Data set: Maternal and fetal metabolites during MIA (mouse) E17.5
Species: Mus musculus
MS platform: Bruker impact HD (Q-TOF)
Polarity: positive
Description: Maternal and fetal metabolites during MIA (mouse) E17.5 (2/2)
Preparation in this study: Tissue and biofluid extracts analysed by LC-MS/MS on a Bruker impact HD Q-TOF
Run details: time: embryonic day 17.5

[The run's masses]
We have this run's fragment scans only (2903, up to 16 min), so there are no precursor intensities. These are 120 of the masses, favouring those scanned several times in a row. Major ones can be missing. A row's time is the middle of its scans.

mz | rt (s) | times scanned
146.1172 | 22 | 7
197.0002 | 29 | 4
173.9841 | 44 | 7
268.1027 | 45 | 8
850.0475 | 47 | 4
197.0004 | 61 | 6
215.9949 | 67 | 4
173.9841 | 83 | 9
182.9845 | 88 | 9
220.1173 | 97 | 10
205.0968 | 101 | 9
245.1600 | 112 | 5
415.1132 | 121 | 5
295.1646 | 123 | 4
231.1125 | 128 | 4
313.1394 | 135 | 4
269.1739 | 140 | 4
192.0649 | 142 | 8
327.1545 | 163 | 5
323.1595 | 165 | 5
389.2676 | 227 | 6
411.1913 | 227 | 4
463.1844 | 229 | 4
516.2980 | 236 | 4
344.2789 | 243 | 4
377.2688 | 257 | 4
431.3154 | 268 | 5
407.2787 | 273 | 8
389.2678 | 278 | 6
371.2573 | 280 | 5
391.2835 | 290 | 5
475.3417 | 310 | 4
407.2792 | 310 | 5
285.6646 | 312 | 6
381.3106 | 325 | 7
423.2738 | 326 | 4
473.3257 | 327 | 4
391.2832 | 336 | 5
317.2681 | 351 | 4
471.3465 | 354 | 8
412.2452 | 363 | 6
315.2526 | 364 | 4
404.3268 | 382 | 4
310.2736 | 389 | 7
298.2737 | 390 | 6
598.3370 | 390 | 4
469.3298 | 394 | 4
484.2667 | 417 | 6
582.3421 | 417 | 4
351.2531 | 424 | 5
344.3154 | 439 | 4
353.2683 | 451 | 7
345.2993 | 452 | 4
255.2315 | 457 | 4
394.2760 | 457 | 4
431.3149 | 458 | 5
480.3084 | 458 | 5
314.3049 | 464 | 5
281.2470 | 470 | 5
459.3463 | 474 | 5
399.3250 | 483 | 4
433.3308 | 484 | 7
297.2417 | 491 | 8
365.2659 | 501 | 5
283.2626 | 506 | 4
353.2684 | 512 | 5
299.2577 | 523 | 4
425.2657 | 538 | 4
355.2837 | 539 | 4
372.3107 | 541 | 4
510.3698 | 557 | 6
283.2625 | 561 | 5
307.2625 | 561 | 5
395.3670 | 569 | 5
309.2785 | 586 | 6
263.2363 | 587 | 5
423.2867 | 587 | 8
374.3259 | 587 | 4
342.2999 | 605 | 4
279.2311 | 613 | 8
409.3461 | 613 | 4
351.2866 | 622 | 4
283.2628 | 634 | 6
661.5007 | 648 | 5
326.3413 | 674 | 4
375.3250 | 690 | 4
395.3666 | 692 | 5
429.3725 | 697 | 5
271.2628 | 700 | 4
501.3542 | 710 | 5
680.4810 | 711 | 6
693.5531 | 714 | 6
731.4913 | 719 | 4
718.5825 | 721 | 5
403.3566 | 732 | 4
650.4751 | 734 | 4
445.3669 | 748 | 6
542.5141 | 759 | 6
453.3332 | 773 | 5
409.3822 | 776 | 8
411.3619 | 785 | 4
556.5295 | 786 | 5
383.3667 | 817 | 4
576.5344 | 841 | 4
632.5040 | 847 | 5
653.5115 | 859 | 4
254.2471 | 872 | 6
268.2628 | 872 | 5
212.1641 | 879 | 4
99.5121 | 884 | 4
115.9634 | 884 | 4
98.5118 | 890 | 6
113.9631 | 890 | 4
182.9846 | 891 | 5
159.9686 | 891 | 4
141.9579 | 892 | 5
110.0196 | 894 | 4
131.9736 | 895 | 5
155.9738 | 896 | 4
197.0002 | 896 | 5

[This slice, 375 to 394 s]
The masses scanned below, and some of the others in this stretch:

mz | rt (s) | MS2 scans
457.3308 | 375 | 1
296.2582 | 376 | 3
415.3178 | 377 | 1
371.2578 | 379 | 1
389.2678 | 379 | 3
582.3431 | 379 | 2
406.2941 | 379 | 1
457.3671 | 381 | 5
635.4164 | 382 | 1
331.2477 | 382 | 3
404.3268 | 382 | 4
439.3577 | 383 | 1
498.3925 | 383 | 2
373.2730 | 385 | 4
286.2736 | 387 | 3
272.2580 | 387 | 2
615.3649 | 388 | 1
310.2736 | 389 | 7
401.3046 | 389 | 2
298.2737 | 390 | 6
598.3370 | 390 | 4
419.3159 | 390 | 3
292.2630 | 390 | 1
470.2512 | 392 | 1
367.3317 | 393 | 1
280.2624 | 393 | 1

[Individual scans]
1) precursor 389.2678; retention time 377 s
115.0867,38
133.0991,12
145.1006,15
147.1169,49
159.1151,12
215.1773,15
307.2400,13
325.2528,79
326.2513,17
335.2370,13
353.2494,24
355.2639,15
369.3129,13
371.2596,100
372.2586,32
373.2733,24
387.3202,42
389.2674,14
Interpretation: Ion formula C24H37O4+; adduct and structure open. This scan alone may not settle the call.

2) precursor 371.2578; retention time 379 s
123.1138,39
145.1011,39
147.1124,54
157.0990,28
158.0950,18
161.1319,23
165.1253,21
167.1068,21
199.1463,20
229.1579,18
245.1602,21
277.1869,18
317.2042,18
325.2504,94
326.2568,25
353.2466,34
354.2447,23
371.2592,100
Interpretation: Losses from the precursor: H2O to 353.2466, CH2O2 to 325.2504. Low-mass fragments fit 167.1068 C10H15O2+, 161.1319 C12H17+, 147.1124 C6H15N2O2+, 145.1011 C11H13+.

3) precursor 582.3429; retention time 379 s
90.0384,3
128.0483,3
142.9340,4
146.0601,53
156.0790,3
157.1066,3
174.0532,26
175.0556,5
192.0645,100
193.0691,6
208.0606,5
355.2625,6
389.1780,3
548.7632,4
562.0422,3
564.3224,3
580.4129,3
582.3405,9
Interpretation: Tentative composition C34H48NO7+.
Assigned peaks: 146.0601: C9H8NO+; 192.0645: C10H10NO3+; 208.0606: C10H10NO4+; 355.2625: C24H35O2+; 582.3405: C34H48NO7+ (precursor)

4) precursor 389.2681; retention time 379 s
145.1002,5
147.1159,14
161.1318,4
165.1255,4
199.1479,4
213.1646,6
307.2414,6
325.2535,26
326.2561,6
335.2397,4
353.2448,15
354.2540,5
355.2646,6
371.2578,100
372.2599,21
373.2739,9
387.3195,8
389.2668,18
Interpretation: [M+H]+ of C24H36O4; a weak lead is 3,12-Diketocholanic acid, CC(CCC(=O)O)C1CCC2C3CCC4CC(=O)CCC4(C)C3CC(=O)C12C or something close to it. Likely class: Steroids and steroid derivatives.
Assigned peaks: 145.1002: C11H13+; 147.1159: C11H15+; 307.2414: C23H31+; 353.2448: C24H33O2+ (2 H2O lost); 371.2578: C24H35O3+ (H2O lost); 389.2668: C24H37O4+ (precursor)
Chance of each structure for C24H36O4 [M+H]+: 3,12-Diketocholanic acid, CC(CCC(=O)O)C1CCC2C3CCC4CC(=O)CCC4(C)C3CC(=O)C12C (32%); 7,12-Dioxo-5beta-cholan-24-oic acid, CC(CCC(=O)O)C1CCC2C3C(=O)CC4CCCCC4(C)C3CC(=O)C12C (5%); other (63%)

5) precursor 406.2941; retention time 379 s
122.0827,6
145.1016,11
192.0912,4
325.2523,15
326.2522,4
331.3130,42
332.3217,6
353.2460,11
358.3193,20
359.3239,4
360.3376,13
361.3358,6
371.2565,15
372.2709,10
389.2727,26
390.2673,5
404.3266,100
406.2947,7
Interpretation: Comes out with scan 4, and the two masses fit one molecule, C24H36O4, as [M+H]+ there and [M+NH4]+ here. That would make the ion C24H40NO4+.

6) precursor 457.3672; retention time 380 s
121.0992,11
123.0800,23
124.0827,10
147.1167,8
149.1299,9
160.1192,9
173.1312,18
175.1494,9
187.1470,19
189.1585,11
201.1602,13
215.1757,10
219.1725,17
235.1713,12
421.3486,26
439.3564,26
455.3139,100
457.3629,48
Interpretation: Ion formula C30H49O3+; adduct and structure open.

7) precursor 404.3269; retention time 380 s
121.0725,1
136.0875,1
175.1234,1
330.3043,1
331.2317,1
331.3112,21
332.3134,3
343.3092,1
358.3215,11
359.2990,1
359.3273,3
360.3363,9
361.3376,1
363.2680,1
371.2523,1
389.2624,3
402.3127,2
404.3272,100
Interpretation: Losses from the precursor: CO2 to 360.3363, CH2O2 to 358.3215.

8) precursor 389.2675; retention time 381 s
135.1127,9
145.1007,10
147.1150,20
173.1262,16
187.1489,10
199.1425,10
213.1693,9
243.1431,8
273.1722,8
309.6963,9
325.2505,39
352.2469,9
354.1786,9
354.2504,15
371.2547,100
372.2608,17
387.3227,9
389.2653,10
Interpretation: Ion formula C24H37O4+; adduct and structure open.

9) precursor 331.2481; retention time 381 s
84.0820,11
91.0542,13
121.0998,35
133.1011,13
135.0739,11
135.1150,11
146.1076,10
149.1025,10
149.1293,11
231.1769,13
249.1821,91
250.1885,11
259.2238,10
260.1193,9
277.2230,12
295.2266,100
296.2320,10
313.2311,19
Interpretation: Losses from the precursor: 2 H2O to 295.2266. Low-mass fragments fit 91.0542 C7H7+.

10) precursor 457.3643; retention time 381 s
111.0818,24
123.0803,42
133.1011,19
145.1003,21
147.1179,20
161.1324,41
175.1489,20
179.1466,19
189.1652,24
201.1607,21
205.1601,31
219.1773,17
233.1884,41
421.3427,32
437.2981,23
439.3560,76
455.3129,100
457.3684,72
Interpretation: Ion formula C30H49O3+; adduct and structure open. This scan alone may not settle the call.

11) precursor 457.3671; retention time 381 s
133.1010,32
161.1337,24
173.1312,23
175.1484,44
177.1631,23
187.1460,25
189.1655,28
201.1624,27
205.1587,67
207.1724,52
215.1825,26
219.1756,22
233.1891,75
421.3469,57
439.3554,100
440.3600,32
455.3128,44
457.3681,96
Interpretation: C30H49O3+; most likely C30H48O3 as [M+H]+. No structure assigned.
Assigned peaks: 133.1010: C10H13+; 173.1312: C13H17+; 175.1484: C13H19+; 177.1631: C13H21+; 201.1624: C15H21+; 205.1587: C14H21O+; 233.1891: C16H25O+; 421.3469: C30H45O+ (2 H2O lost); 439.3554: C30H47O2+ (H2O lost); 457.3681: C30H49O3+ (precursor)

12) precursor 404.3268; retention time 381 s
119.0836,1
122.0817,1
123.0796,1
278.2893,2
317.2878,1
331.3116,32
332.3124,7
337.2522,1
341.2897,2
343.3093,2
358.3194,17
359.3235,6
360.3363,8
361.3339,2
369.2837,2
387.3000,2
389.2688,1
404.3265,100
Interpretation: Losses from the precursor: CO2 to 360.3363, CH2O2 to 358.3194.

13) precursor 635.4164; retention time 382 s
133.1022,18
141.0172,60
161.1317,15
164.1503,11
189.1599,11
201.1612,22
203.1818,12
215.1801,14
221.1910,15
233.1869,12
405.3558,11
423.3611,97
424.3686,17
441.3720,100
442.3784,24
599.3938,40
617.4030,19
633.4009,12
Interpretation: Tentative composition C36H59O9+.
Assigned peaks: 141.0172: C6H5O4+; 161.1317: C12H17+; 405.3558: C23H49O5+; 423.3611: C30H47O+; 424.3686: C30H48O+•; 441.3720: C30H49O2+; 442.3784: C30H50O2+•; 599.3938: C36H55O7+ (2 H2O lost); 617.4030: C36H57O8+ (H2O lost)

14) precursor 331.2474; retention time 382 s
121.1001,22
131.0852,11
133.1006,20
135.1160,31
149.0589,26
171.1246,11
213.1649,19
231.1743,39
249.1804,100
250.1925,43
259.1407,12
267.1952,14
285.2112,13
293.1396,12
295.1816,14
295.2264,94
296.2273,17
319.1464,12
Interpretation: Tentative composition C18H35O5+. Likely class: Fatty Acyls.
Assigned peaks: 121.1001: C9H13+; 131.0852: C10H11+; 133.1006: C10H13+; 135.1160: C10H15+; 149.0589: C9H9O2+; 231.1743: C16H23O+; 250.1925: C16H26O2+•; 267.1952: C16H27O3+; 295.2264: C18H31O3+ (2 H2O lost)

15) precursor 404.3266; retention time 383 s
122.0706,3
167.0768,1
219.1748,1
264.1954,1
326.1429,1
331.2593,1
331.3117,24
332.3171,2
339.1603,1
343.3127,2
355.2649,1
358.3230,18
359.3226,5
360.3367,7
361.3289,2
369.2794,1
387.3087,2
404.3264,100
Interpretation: Losses from the precursor: CO2 to 360.3367. Low-mass fragments fit 122.0706 C6H8N3+.

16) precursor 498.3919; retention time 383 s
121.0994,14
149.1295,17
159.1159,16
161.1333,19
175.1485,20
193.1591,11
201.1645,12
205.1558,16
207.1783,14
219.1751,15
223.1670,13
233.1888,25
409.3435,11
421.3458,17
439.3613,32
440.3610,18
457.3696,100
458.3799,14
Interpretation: Low-mass fragments fit 159.1159 C12H15+.

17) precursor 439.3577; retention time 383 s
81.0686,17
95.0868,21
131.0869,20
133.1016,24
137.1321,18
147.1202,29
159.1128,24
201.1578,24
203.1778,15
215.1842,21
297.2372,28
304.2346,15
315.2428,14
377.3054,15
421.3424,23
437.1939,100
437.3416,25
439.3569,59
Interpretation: Tentative composition C30H47O2+. This scan alone may not settle the call. Much of the strong signal is not assigned to this ion.

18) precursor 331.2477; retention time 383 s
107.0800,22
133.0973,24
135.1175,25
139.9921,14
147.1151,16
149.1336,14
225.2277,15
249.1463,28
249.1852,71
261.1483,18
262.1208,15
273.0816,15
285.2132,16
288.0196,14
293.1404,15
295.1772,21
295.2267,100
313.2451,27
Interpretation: Tentative composition C18H35O5+. Much of the strong signal is not assigned to this ion.

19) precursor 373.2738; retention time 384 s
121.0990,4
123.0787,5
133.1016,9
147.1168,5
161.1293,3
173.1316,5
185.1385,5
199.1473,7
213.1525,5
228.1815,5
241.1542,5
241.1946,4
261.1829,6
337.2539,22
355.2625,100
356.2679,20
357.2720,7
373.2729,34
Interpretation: Ion formula C24H37O3+; adduct and structure open. Likely class: Steroids and steroid derivatives.
Assigned peaks: 133.1016: C10H13+; 147.1168: C11H15+; 173.1316: C13H17+; 199.1473: C15H19+; 261.1829: C17H25O2+; 355.2625: C24H35O2+ (H2O lost); 373.2729: C24H37O3+ (precursor)

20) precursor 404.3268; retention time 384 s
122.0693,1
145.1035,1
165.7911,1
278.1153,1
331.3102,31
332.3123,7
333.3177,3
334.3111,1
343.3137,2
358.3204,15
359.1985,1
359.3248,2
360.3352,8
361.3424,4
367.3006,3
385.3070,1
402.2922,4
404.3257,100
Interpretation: Tentative formulas, best first: C24H42N3O2+ 0.54. The first would be C24H41N3O2 as [M+H]+. Assuming C24H42N3O2+: peaks explained: 360.3352 C23H42N3+, 358.3204 C23H40N3+, 331.3102 C22H39N2+. Losses from the precursor: CO2 to 360.3352, CH2O2 to 358.3204.

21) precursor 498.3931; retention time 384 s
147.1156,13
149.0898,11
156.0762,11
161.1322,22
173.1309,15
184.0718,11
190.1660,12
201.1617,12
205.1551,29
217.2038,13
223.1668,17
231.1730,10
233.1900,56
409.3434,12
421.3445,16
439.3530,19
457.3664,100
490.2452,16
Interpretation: Tentative composition C32H52NO3+.
Assigned peaks: 147.1156: C11H15+; 161.1322: C12H17+; 173.1309: C13H17+; 231.1730: C16H23O+; 233.1900: C16H25O+; 409.3434: C29H45O+ (C3H7NO2 lost); 421.3445: C30H45O+ (C2H7NO2 lost); 457.3664: C30H49O3+ (C2H3N lost)

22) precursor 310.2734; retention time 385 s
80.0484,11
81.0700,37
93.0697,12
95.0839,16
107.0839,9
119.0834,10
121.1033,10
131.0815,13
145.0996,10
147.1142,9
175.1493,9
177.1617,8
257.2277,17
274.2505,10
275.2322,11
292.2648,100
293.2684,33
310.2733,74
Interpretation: Ion formula C19H36NO2+; adduct and structure open. This scan alone may not settle the call.

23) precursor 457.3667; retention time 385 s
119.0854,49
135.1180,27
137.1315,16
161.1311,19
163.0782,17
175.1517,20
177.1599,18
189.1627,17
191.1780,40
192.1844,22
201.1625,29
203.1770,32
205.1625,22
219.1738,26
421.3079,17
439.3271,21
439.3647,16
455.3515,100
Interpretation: Ion formula C30H49O3+; adduct and structure open.

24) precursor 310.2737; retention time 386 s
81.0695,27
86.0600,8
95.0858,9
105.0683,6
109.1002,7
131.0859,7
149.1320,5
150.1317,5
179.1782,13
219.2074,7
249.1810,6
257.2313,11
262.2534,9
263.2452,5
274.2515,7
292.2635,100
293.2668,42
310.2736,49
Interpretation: Ion formula C19H36NO2+; adduct and structure open. This scan alone may not settle the call.
Assigned peaks: 81.0695: C6H9+; 86.0600: C4H8NO+; 95.0858: C7H11+; 109.1002: C8H13+; 131.0859: C10H11+; 149.1320: C11H17+; 179.1782: C13H23+; 274.2515: C19H32N+ (2 H2O lost); 292.2635: C19H34NO+ (H2O lost); 310.2736: C19H36NO2+ (precursor)

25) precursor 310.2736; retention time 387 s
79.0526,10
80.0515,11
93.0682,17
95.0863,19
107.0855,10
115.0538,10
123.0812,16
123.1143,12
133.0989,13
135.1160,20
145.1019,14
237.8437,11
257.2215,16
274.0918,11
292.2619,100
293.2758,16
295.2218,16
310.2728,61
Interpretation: Ion formula C19H36NO2+; adduct and structure open.

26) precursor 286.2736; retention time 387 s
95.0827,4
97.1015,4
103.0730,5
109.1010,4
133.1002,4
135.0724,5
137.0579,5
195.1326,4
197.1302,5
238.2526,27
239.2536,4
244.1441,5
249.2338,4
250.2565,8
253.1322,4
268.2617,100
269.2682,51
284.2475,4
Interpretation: C17H36NO2+; most likely C17H35NO2 as [M+H]+. No structure assigned. This scan alone may not settle the call.
Assigned peaks: 97.1015: C7H13+; 238.2526: C16H32N+ (CH4O2 lost); 268.2617: C17H34NO+ (H2O lost)

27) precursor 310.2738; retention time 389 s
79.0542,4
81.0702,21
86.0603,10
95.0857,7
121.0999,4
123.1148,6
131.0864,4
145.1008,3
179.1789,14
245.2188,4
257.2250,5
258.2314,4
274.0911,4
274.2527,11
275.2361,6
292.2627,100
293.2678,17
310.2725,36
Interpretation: Ion formula C19H36NO2+; adduct and structure open.
Assigned peaks: 79.0542: C6H7+; 81.0702: C6H9+; 86.0603: C4H8NO+; 95.0857: C7H11+; 121.0999: C9H13+; 179.1789: C13H23+; 257.2250: C19H29+ (2 H2O + NH3 lost); 274.2527: C19H32N+ (2 H2O lost); 275.2361: C19H31O+ (H2O + NH3 lost); 292.2627: C19H34NO+ (H2O lost); 310.2725: C19H36NO2+ (precursor)

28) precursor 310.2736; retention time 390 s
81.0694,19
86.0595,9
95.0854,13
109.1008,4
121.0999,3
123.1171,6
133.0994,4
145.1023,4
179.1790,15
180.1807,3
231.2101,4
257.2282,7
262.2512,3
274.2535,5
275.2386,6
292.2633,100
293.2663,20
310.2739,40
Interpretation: Ion formula C19H36NO2+; adduct and structure open.
Assigned peaks: 81.0694: C6H9+; 86.0595: C4H8NO+; 95.0854: C7H11+; 109.1008: C8H13+; 123.1171: C9H15+; 179.1790: C13H23+; 292.2633: C19H34NO+ (H2O lost); 310.2739: C19H36NO2+ (precursor)

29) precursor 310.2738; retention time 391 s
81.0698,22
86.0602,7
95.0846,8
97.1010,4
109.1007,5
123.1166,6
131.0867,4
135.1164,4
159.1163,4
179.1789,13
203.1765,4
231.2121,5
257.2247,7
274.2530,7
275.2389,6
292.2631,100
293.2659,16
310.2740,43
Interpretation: Ion formula C19H36NO2+; adduct and structure open.
Assigned peaks: 81.0698: C6H9+; 86.0602: C4H8NO+; 95.0846: C7H11+; 109.1007: C8H13+; 123.1166: C9H15+; 179.1789: C13H23+; 257.2247: C19H29+ (2 H2O + NH3 lost); 274.2530: C19H32N+ (2 H2O lost); 292.2631: C19H34NO+ (H2O lost); 310.2740: C19H36NO2+ (precursor)

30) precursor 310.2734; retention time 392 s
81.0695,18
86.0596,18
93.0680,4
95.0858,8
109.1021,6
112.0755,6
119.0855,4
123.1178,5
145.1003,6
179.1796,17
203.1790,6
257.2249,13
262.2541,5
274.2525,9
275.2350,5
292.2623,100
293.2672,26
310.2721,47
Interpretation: Ion formula C19H36NO2+; adduct and structure open.
Assigned peaks: 81.0695: C6H9+; 86.0596: C4H8NO+; 95.0858: C7H11+; 112.0755: C6H10NO+; 119.0855: C9H11+; 145.1003: C11H13+; 179.1796: C13H23+; 257.2249: C19H29+ (2 H2O + NH3 lost); 274.2525: C19H32N+ (2 H2O lost); 275.2350: C19H31O+ (H2O + NH3 lost); 292.2623: C19H34NO+ (H2O lost); 310.2721: C19H36NO2+ (precursor)

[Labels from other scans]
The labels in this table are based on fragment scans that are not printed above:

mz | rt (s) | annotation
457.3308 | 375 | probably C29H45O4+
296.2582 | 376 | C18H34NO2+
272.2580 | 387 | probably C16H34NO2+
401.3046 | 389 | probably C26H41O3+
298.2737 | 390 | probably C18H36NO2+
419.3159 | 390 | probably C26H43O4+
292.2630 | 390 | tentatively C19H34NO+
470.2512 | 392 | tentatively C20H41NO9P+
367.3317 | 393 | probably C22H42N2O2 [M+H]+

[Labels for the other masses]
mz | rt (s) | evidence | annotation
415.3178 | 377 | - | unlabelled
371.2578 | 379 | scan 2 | unlabelled
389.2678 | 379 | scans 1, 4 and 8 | tentatively 3,12-Diketocholanic acid or an isomer, C24H36O4 [M+H]+
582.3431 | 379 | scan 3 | tentatively C34H48NO7+
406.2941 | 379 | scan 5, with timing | probably [M+NH4]+ of the molecule that gives 389.2678 (tentatively 3,12-Diketocholanic acid or an isomer)
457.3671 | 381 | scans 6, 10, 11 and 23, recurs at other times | probably C30H48O3 [M+H]+ (perhaps background, or a peak's tail)
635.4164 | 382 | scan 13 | tentatively C36H59O9+
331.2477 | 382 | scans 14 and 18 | tentatively C18H35O5+
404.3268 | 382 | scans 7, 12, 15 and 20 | unlabelled
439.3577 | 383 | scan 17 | tentatively C30H47O2+ (the spectrum may be mixed)
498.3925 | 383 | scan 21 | tentatively C32H52NO3+
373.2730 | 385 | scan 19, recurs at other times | C24H37O3+ (perhaps background, or a peak's tail)
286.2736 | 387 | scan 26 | probably C17H35NO2 [M+H]+
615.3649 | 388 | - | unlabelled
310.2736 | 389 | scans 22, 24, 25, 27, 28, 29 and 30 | probably C19H36NO2+
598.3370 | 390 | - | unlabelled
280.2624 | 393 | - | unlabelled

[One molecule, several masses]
- At 379 s, 2 masses probably come from one molecule, tentatively 3,12-Diketocholanic acid or an isomer (C24H36O4): 389.2678 [M+H]+ and 406.2941 [M+NH4]+.